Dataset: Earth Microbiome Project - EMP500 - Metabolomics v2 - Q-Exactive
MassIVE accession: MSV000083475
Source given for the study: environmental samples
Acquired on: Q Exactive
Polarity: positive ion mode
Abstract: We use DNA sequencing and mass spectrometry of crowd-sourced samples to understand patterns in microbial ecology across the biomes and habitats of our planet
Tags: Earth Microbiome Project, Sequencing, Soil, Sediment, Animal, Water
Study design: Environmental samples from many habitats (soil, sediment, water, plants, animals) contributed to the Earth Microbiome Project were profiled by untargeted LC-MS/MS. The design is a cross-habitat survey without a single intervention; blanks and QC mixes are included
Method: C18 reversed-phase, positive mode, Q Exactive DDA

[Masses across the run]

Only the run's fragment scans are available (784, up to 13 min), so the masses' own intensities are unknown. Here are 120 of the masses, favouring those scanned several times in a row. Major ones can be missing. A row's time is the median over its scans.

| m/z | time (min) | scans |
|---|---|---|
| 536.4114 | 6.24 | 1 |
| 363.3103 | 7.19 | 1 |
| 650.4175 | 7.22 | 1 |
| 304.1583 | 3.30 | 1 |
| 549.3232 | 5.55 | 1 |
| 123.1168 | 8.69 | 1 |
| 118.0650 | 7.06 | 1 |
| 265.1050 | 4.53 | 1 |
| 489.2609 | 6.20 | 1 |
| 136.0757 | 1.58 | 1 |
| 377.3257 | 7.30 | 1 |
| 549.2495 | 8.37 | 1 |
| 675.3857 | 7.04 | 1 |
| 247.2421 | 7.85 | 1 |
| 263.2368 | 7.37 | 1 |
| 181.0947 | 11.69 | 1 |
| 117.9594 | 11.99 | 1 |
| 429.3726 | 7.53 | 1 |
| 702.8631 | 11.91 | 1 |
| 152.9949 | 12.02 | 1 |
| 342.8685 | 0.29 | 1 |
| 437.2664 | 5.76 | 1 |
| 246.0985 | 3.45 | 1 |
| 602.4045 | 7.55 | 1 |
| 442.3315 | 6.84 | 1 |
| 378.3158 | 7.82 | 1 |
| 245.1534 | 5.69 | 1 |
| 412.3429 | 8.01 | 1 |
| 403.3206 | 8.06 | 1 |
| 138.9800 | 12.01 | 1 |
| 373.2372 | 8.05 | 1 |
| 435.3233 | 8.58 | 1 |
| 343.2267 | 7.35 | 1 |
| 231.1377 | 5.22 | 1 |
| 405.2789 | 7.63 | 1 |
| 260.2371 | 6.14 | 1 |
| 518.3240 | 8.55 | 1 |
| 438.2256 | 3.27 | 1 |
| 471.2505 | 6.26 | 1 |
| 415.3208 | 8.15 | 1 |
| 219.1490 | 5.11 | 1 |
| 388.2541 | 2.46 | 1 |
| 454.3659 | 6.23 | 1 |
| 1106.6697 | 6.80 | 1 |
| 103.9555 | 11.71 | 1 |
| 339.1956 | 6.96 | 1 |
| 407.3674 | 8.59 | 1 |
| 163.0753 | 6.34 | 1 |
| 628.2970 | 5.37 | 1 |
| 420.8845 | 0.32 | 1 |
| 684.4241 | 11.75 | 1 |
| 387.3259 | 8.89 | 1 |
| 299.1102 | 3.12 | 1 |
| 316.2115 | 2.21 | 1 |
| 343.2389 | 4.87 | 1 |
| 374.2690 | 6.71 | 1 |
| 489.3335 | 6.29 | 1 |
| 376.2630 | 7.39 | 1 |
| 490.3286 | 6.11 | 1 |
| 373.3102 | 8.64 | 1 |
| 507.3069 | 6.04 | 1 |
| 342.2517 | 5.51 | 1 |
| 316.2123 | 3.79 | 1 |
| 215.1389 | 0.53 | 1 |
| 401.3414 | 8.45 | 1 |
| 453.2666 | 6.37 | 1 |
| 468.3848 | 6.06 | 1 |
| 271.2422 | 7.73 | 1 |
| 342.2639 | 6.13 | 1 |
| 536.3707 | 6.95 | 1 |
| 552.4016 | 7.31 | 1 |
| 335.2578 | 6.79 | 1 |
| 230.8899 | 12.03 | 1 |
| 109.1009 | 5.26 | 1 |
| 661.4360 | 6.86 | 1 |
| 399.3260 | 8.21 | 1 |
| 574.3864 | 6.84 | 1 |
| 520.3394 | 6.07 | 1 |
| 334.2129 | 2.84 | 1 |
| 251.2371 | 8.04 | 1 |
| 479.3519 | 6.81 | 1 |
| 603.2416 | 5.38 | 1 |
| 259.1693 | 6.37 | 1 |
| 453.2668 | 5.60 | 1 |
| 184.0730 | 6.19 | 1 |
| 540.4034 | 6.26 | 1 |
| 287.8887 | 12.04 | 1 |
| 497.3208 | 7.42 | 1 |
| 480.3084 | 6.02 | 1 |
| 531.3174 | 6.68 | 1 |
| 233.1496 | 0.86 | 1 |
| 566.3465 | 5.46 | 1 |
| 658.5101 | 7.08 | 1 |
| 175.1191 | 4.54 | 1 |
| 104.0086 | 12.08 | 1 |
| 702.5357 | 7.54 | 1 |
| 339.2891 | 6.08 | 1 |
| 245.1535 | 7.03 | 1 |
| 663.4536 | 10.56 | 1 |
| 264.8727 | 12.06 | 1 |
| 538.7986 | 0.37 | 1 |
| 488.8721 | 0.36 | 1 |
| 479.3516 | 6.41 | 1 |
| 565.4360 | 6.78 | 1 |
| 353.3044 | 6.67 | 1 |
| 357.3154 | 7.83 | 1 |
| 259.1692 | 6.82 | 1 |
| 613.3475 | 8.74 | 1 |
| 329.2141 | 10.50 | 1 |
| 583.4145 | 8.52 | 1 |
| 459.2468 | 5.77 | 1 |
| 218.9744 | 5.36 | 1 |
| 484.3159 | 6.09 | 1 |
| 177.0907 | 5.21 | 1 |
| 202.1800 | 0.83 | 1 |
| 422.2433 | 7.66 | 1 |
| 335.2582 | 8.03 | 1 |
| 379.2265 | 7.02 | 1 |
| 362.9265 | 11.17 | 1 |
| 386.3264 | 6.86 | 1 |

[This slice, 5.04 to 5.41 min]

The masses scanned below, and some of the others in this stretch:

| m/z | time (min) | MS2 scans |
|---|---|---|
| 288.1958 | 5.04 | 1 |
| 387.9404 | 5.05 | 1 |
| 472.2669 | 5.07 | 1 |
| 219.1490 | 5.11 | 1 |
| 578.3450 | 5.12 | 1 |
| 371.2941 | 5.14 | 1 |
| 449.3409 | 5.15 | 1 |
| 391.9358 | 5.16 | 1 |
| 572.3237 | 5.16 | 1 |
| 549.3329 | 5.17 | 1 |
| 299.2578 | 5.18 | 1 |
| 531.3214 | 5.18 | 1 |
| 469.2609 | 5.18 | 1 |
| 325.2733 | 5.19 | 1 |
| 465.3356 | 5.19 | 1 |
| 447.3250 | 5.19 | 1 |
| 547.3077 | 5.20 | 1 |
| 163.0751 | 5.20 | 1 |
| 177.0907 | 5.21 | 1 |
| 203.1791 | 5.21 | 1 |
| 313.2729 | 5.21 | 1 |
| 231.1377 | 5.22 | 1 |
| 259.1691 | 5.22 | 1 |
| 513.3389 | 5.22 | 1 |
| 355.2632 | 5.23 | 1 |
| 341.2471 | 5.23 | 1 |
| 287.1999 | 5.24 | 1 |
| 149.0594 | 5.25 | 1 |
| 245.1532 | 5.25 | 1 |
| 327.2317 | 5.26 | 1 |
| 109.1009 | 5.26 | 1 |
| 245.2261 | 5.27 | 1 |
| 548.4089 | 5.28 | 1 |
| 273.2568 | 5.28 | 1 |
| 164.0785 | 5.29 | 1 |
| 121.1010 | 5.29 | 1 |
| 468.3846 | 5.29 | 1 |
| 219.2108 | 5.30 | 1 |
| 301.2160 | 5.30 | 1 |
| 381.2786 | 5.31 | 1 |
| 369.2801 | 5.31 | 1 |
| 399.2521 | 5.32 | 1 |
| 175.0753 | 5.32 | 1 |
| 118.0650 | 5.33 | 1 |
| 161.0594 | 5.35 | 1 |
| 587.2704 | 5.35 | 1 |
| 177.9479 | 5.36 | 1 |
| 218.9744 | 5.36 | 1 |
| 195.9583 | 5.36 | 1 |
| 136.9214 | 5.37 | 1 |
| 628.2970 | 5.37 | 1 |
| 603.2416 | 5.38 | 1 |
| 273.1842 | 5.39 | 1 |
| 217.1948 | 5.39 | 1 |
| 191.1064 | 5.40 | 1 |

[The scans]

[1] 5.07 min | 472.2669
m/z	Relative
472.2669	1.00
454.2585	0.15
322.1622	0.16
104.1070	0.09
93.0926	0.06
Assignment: Tentative composition C25H39NNaO6+.
Peak assignments: 104.1070 C5H14NO+; 322.1622 C15H25NNaO5+; 472.2669 C25H39NNaO6+ (precursor)

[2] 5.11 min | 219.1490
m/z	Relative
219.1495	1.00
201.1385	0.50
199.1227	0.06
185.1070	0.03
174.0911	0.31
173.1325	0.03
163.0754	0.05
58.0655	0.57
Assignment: [M+H]+ of C13H18N2O; a weak lead is 5-MeO-DMT, COc1ccc2[nH]cc(CCN(C)C)c2c1 or something close to it.
Peak assignments: 58.0655 C3H8N+; 174.0911 C11H12NO+ loss of C2H7N; 185.1070 C12H13N2+; 201.1385 C13H17N2+ loss of H2O; 219.1495 C13H19N2O+ (precursor)
Chance of each structure for C13H18N2O [M+H]+: 5-MeO-DMT, COc1ccc2[nH]cc(CCN(C)C)c2c1: 26%; O-Methylpsilocine, COc1cccc2[nH]cc(CCN(C)C)c12: 5%; 3-[2-(dimethylamino)ethyl]-6-methyl-1H-indol-4-ol, Cc1cc(O)c2c(CCN(C)C)c[nH]c2c1: 3%; something else: 66%

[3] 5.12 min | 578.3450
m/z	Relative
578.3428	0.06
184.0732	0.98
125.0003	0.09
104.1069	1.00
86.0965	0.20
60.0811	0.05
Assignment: Likely the lipid PC 20:2;O (C28H52NO9P, [M+H]+).
Peak assignments: 60.0811 C3H10N+; 86.0965 C5H12N+; 104.1069 C5H14NO+; 125.0003 C2H6O4P+; 184.0732 C5H15NO4P+; 578.3428 C28H53NO9P+ (precursor)

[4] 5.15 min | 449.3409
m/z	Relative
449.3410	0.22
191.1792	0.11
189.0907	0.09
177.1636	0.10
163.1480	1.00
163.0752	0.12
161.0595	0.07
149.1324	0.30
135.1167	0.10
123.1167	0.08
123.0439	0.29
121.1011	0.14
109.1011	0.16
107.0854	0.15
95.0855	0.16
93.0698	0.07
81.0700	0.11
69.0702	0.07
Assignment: Tentative composition C31H45O2+. Class: Prenol lipids.
Peak assignments: 69.0702 C5H9+; 81.0700 C6H9+; 93.0698 C7H9+; 95.0855 C7H11+; 107.0854 C8H11+; 109.1011 C8H13+; 123.0439 C7H7O2+; 123.1167 C9H15+; 149.1324 C11H17+; 161.0595 C10H9O2+; 163.0752 C10H11O2+; 163.1480 C12H19+; 177.1636 C13H21+; 189.0907 C12H13O2+; 191.1792 C14H23+; 449.3410 C31H45O2+ (precursor)

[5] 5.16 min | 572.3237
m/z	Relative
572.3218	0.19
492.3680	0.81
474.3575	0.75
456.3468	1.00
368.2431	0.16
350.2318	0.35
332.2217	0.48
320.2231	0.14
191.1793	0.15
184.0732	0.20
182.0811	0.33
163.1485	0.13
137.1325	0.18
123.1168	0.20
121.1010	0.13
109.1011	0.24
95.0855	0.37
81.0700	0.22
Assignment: Ranked ion formulas (unconfirmed): C29H52NO6P2+, score 0.09. Neutral losses: SO3 to 492.3680. Fragments with one fitting formula: 163.1485 C12H19+, 137.1325 C10H17+, 123.1168 C9H15+, 109.1011 C8H13+, 95.0855 C7H11+, 81.0700 C6H9+.

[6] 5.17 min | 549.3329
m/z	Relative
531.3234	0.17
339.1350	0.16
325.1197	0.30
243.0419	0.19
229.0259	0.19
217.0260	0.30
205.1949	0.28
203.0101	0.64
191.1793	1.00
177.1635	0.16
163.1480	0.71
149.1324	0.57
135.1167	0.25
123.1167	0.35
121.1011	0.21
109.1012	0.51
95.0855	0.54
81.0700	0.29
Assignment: Ranked ion formulas (unconfirmed): C31H50O6P+, score 0.86. Top candidate: [M+H]+ of C31H49O6P. If C31H50O6P+: peaks explained: 531.3234 C31H48O5P+, 339.1350 C17H24O5P+, 325.1197 C16H22O5P+, 243.0419 C10H12O5P+, 229.0259 C9H10O5P+, 217.0260 C8H10O5P+, 205.1949 C15H25+, 203.0101 C7H8O5P+, 191.1793 C14H23+, 177.1635 C13H21+, 163.1480 C12H19+, 149.1324 C11H17+, 123.1167 C9H15+, 109.1012 C8H13+, 95.0855 C7H11+, 81.0700 C6H9+. Neutral losses: H2O to 531.3234.

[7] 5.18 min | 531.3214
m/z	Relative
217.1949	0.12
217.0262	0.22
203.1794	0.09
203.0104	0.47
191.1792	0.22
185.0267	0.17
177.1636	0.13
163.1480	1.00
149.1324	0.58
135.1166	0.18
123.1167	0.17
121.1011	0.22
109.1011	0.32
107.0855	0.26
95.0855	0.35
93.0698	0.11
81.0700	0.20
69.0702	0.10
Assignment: Fragments with one fitting formula: 163.1480 C12H19+, 149.1324 C11H17+, 123.1167 C9H15+, 109.1011 C8H13+, 107.0855 C8H11+, 95.0855 C7H11+, 93.0698 C7H9+, 81.0700 C6H9+, 69.0702 C5H9+.

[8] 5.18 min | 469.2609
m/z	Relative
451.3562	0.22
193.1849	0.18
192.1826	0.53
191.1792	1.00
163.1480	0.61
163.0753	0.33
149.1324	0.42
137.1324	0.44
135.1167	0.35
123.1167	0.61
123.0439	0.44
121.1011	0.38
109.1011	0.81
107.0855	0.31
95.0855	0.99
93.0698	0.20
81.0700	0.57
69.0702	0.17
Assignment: Ranked ion formulas (unconfirmed): C25H41O6S+, score 0.54. If C25H41O6S+: peaks explained: 191.1792 C14H23+, 163.1480 C12H19+, 163.0753 C10H11O2+, 149.1324 C11H17+, 137.1324 C10H17+, 123.1167 C9H15+, 123.0439 C7H7O2+, 109.1011 C8H13+, 107.0855 C8H11+, 95.0855 C7H11+, 93.0698 C7H9+, 81.0700 C6H9+, 69.0702 C5H9+.

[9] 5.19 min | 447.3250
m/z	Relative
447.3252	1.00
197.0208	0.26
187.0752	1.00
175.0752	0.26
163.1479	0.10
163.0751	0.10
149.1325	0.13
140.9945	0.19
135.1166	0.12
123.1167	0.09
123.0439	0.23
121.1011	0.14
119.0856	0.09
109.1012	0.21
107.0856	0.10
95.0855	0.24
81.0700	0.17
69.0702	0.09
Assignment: Ranked ion formulas (unconfirmed): C31H43O2+, score 0.60. If C31H43O2+: fragment formulas: 187.0752 C12H11O2+, 175.0752 C11H11O2+, 163.1479 C12H19+, 163.0751 C10H11O2+, 149.1325 C11H17+, 123.1167 C9H15+, 123.0439 C7H7O2+, 119.0856 C9H11+, 109.1012 C8H13+, 107.0856 C8H11+, 95.0855 C7H11+, 81.0700 C6H9+, 69.0702 C5H9+.

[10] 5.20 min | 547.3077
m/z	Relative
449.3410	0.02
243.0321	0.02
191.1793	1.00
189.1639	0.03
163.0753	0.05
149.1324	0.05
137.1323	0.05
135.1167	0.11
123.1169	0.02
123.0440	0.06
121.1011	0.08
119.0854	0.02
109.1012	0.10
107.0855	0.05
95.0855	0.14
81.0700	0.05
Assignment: Tentative composition C31H47O6S+. Class: Prenol lipids.
Peak assignments: 81.0700 C6H9+; 95.0855 C7H11+; 107.0855 C8H11+; 109.1012 C8H13+; 123.0440 C7H7O2+; 137.1323 C10H17+; 149.1324 C11H17+; 163.0753 C10H11O2+; 191.1793 C14H23+

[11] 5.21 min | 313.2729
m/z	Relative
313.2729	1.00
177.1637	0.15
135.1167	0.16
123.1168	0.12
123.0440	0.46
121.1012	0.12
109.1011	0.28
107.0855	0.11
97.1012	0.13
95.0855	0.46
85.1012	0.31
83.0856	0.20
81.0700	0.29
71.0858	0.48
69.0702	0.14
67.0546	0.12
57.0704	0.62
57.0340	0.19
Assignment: Likely the lipid MG 16:0 (C19H38O4, [M+H-H2O]+).
Peak assignments: 57.0340 C3H5O+; 57.0704 C4H9+; 67.0546 C5H7+; 69.0702 C5H9+; 71.0858 C5H11+; 81.0700 C6H9+; 83.0856 C6H11+; 85.1012 C6H13+; 95.0855 C7H11+; 97.1012 C7H13+; 107.0855 C8H11+; 109.1011 C8H13+; 123.1168 C9H15+; 313.2729 C19H37O3+ (precursor)

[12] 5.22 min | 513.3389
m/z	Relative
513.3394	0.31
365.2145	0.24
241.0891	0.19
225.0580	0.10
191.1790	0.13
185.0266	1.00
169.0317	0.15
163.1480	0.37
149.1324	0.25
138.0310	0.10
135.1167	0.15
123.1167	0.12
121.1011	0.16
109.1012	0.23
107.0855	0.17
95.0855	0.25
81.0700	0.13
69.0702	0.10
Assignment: Ranked ion formulas (unconfirmed): C32H49O3S+, score 0.18. Fragments with one fitting formula: 163.1480 C12H19+, 149.1324 C11H17+, 123.1167 C9H15+, 109.1012 C8H13+, 107.0855 C8H11+, 95.0855 C7H11+, 81.0700 C6H9+, 69.0702 C5H9+.

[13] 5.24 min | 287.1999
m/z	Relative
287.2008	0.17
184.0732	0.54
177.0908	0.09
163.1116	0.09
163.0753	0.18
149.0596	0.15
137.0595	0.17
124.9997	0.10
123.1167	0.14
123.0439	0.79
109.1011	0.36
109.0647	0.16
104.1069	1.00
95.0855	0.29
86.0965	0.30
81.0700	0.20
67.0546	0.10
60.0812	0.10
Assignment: Fragments with one fitting formula: 163.1116 C11H15O+, 123.1167 C9H15+, 123.0439 C7H7O2+, 109.1011 C8H13+, 109.0647 C7H9O+, 95.0855 C7H11+, 86.0965 C5H12N+, 81.0700 C6H9+, 67.0546 C5H7+, 60.0812 C3H10N+.

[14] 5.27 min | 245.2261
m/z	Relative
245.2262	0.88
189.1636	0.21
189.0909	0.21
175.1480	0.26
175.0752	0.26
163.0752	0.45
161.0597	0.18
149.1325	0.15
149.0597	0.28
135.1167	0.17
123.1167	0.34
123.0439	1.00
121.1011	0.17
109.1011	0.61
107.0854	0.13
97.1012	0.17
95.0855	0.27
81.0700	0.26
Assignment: Tentative composition C18H29+.
Peak assignments: 81.0700 C6H9+; 95.0855 C7H11+; 97.1012 C7H13+; 107.0854 C8H11+; 109.1011 C8H13+; 123.1167 C9H15+; 149.1325 C11H17+ loss of C7H12; 175.1480 C13H19+ loss of C5H10; 189.1636 C14H21+ loss of C4H8; 245.2262 C18H29+ (precursor)

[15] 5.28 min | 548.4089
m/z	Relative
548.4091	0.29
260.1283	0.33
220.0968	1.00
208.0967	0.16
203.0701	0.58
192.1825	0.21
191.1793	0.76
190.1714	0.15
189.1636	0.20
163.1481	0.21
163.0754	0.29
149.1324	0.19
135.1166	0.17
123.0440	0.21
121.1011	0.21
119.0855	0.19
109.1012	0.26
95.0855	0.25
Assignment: Ranked ion formulas (unconfirmed): C36H54NO3+, score 0.55. If C36H54NO3+: assigned ions: 260.1283 C15H18NO3+, 220.0968 C12H14NO3+, 208.0967 C11H14NO3+, 203.0701 C12H11O3+, 191.1793 C14H23+, 189.1636 C14H21+, 163.1481 C12H19+, 163.0754 C10H11O2+, 149.1324 C11H17+, 123.0440 C7H7O2+, 119.0855 C9H11+, 109.1012 C8H13+, 95.0855 C7H11+.

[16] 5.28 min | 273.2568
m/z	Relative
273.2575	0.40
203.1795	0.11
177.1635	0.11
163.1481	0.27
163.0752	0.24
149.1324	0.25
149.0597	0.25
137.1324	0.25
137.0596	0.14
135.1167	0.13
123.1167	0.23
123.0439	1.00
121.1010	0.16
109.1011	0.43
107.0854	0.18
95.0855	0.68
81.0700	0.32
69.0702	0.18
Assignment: The ion is C20H33+.
Peak assignments: 69.0702 C5H9+; 81.0700 C6H9+; 95.0855 C7H11+; 107.0854 C8H11+; 109.1011 C8H13+; 123.1167 C9H15+; 137.1324 C10H17+; 149.1324 C11H17+; 163.1481 C12H19+; 177.1635 C13H21+ loss of C7H12; 203.1795 C15H23+ loss of C5H10; 273.2575 C20H33+ (precursor)

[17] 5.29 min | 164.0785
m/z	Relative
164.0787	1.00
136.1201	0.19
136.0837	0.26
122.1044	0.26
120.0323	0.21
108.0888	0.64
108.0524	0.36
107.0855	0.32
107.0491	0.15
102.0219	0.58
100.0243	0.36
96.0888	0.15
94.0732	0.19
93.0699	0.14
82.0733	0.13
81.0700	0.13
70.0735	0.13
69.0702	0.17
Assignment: The ion is C10H11O2+. The selected precursor is its M+1 isotope peak.

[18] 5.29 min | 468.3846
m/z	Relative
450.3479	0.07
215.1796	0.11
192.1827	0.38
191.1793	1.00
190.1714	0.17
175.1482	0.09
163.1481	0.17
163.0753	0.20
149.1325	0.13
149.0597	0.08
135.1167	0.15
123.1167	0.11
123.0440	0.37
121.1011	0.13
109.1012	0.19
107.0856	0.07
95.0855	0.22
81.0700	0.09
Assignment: Fragments with one fitting formula: 163.1481 C12H19+, 149.1325 C11H17+, 123.1167 C9H15+, 123.0440 C7H7O2+, 109.1012 C8H13+, 107.0856 C8H11+, 95.0855 C7H11+, 81.0700 C6H9+.

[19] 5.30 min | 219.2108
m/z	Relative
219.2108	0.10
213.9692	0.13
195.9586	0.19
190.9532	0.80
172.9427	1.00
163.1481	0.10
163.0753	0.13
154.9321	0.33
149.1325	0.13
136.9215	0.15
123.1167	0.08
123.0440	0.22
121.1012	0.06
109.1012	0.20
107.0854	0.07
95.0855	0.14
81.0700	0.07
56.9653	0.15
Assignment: The ion is C16H27+. This scan alone may not settle the call. Much of the strong signal is not assigned to this ion.

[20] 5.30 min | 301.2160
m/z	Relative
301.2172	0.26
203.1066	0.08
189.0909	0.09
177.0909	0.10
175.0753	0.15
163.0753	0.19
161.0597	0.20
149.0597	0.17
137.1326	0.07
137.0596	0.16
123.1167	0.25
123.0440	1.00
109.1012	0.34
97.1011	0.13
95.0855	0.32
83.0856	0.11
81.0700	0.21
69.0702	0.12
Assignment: Tentative composition C20H29O2+.
Peak assignments: 69.0702 C5H9+; 81.0700 C6H9+; 83.0856 C6H11+; 95.0855 C7H11+; 97.1011 C7H13+; 109.1012 C8H13+; 123.0440 C7H7O2+; 123.1167 C9H15+; 137.0596 C8H9O2+; 137.1326 C10H17+; 149.0597 C9H9O2+; 161.0597 C10H9O2+; 163.0753 C10H11O2+; 175.0753 C11H11O2+; 177.0909 C11H13O2+; 189.0909 C12H13O2+; 203.1066 C13H15O2+ loss of C7H14; 301.2172 C20H29O2+ (precursor)

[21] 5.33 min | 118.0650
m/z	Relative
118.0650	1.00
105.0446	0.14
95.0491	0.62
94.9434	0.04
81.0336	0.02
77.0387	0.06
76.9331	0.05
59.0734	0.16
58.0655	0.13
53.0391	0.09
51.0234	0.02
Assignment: Tentative composition C8H8N+.

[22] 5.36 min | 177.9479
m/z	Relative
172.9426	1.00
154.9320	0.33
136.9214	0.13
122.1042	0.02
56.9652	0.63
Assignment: Reads as inorganic or metal-containing ion.

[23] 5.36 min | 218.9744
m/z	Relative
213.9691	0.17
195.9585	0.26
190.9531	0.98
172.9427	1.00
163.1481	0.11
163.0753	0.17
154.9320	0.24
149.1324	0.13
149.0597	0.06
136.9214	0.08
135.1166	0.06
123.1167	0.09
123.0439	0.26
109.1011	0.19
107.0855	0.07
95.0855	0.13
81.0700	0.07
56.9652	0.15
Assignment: Reads as inorganic or metal-containing ion.

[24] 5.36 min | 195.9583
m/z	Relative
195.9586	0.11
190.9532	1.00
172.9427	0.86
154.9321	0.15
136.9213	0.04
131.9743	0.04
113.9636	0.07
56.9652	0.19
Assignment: Reads as inorganic or metal-containing ion.

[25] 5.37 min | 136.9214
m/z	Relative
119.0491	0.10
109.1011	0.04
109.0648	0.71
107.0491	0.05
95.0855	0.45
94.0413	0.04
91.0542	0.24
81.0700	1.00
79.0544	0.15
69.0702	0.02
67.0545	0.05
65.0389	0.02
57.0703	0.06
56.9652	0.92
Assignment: Neutral losses: SO3 to 56.9652.

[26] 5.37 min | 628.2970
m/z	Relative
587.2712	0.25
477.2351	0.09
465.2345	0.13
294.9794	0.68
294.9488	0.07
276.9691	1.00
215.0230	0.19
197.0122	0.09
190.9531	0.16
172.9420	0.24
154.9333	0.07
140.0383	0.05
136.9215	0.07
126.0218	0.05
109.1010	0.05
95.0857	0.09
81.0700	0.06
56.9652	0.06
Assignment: Fragments with one fitting formula: 95.0857 C7H11+, 81.0700 C6H9+.

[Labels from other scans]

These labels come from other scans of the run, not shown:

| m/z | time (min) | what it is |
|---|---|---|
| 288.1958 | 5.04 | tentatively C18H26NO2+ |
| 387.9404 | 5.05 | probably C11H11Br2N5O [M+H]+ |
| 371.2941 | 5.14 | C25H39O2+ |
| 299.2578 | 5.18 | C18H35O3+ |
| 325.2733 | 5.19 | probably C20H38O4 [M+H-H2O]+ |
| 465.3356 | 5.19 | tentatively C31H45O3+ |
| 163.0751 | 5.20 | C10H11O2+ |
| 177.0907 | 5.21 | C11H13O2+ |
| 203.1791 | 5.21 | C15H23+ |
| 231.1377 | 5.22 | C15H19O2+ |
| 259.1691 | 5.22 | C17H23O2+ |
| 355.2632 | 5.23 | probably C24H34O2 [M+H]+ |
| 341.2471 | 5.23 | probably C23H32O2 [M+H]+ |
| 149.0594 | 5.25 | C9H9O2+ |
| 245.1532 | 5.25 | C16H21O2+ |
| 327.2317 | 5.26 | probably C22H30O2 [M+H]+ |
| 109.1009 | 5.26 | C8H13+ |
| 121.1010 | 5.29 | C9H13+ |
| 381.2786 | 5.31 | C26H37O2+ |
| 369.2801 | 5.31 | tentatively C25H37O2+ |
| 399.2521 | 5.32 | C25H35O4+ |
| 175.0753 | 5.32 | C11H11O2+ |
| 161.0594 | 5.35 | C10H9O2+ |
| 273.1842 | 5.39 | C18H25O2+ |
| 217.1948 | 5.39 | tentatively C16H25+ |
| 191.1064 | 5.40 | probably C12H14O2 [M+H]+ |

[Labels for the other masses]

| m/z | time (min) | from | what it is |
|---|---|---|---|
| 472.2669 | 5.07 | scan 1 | tentatively C25H39NNaO6+ |
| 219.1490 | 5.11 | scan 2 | tentatively 5-MeO-DMT or an isomer, C13H18N2O [M+H]+ |
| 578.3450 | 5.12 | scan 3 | likely PC 20:2;O, C28H52NO9P [M+H]+ |
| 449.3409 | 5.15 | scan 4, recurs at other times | tentatively C31H45O2+ (perhaps background, or a peak's tail) |
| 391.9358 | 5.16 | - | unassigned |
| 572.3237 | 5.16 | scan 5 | unassigned |
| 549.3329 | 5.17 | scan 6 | unassigned |
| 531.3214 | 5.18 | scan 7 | unassigned |
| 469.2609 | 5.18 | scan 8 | unassigned |
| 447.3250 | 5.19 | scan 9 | unassigned |
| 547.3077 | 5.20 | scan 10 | tentatively C31H47O6S+ |
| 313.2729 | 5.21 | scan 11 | likely MG 16:0, C19H38O4 [M+H-H2O]+ |
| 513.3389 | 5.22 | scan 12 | unassigned |
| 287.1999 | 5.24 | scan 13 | unassigned |
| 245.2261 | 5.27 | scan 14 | tentatively C18H29+ |
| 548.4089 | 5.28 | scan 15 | unassigned |
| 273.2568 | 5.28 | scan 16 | C20H33+ |
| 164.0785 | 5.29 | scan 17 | perhaps an isotope peak of C10H11O2+ |
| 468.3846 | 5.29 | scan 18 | unassigned |
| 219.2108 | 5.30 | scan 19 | probably C16H27+ (the spectrum may be mixed) |
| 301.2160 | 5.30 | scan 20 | tentatively C20H29O2+ |
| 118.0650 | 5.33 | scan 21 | tentatively C8H8N+ |
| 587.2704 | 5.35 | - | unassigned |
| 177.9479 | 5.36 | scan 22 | probably an inorganic or metal-containing ion |
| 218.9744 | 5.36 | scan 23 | probably an inorganic or metal-containing ion |
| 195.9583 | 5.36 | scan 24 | probably an inorganic or metal-containing ion |
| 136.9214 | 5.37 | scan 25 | unassigned |
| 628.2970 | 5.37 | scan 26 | unassigned |
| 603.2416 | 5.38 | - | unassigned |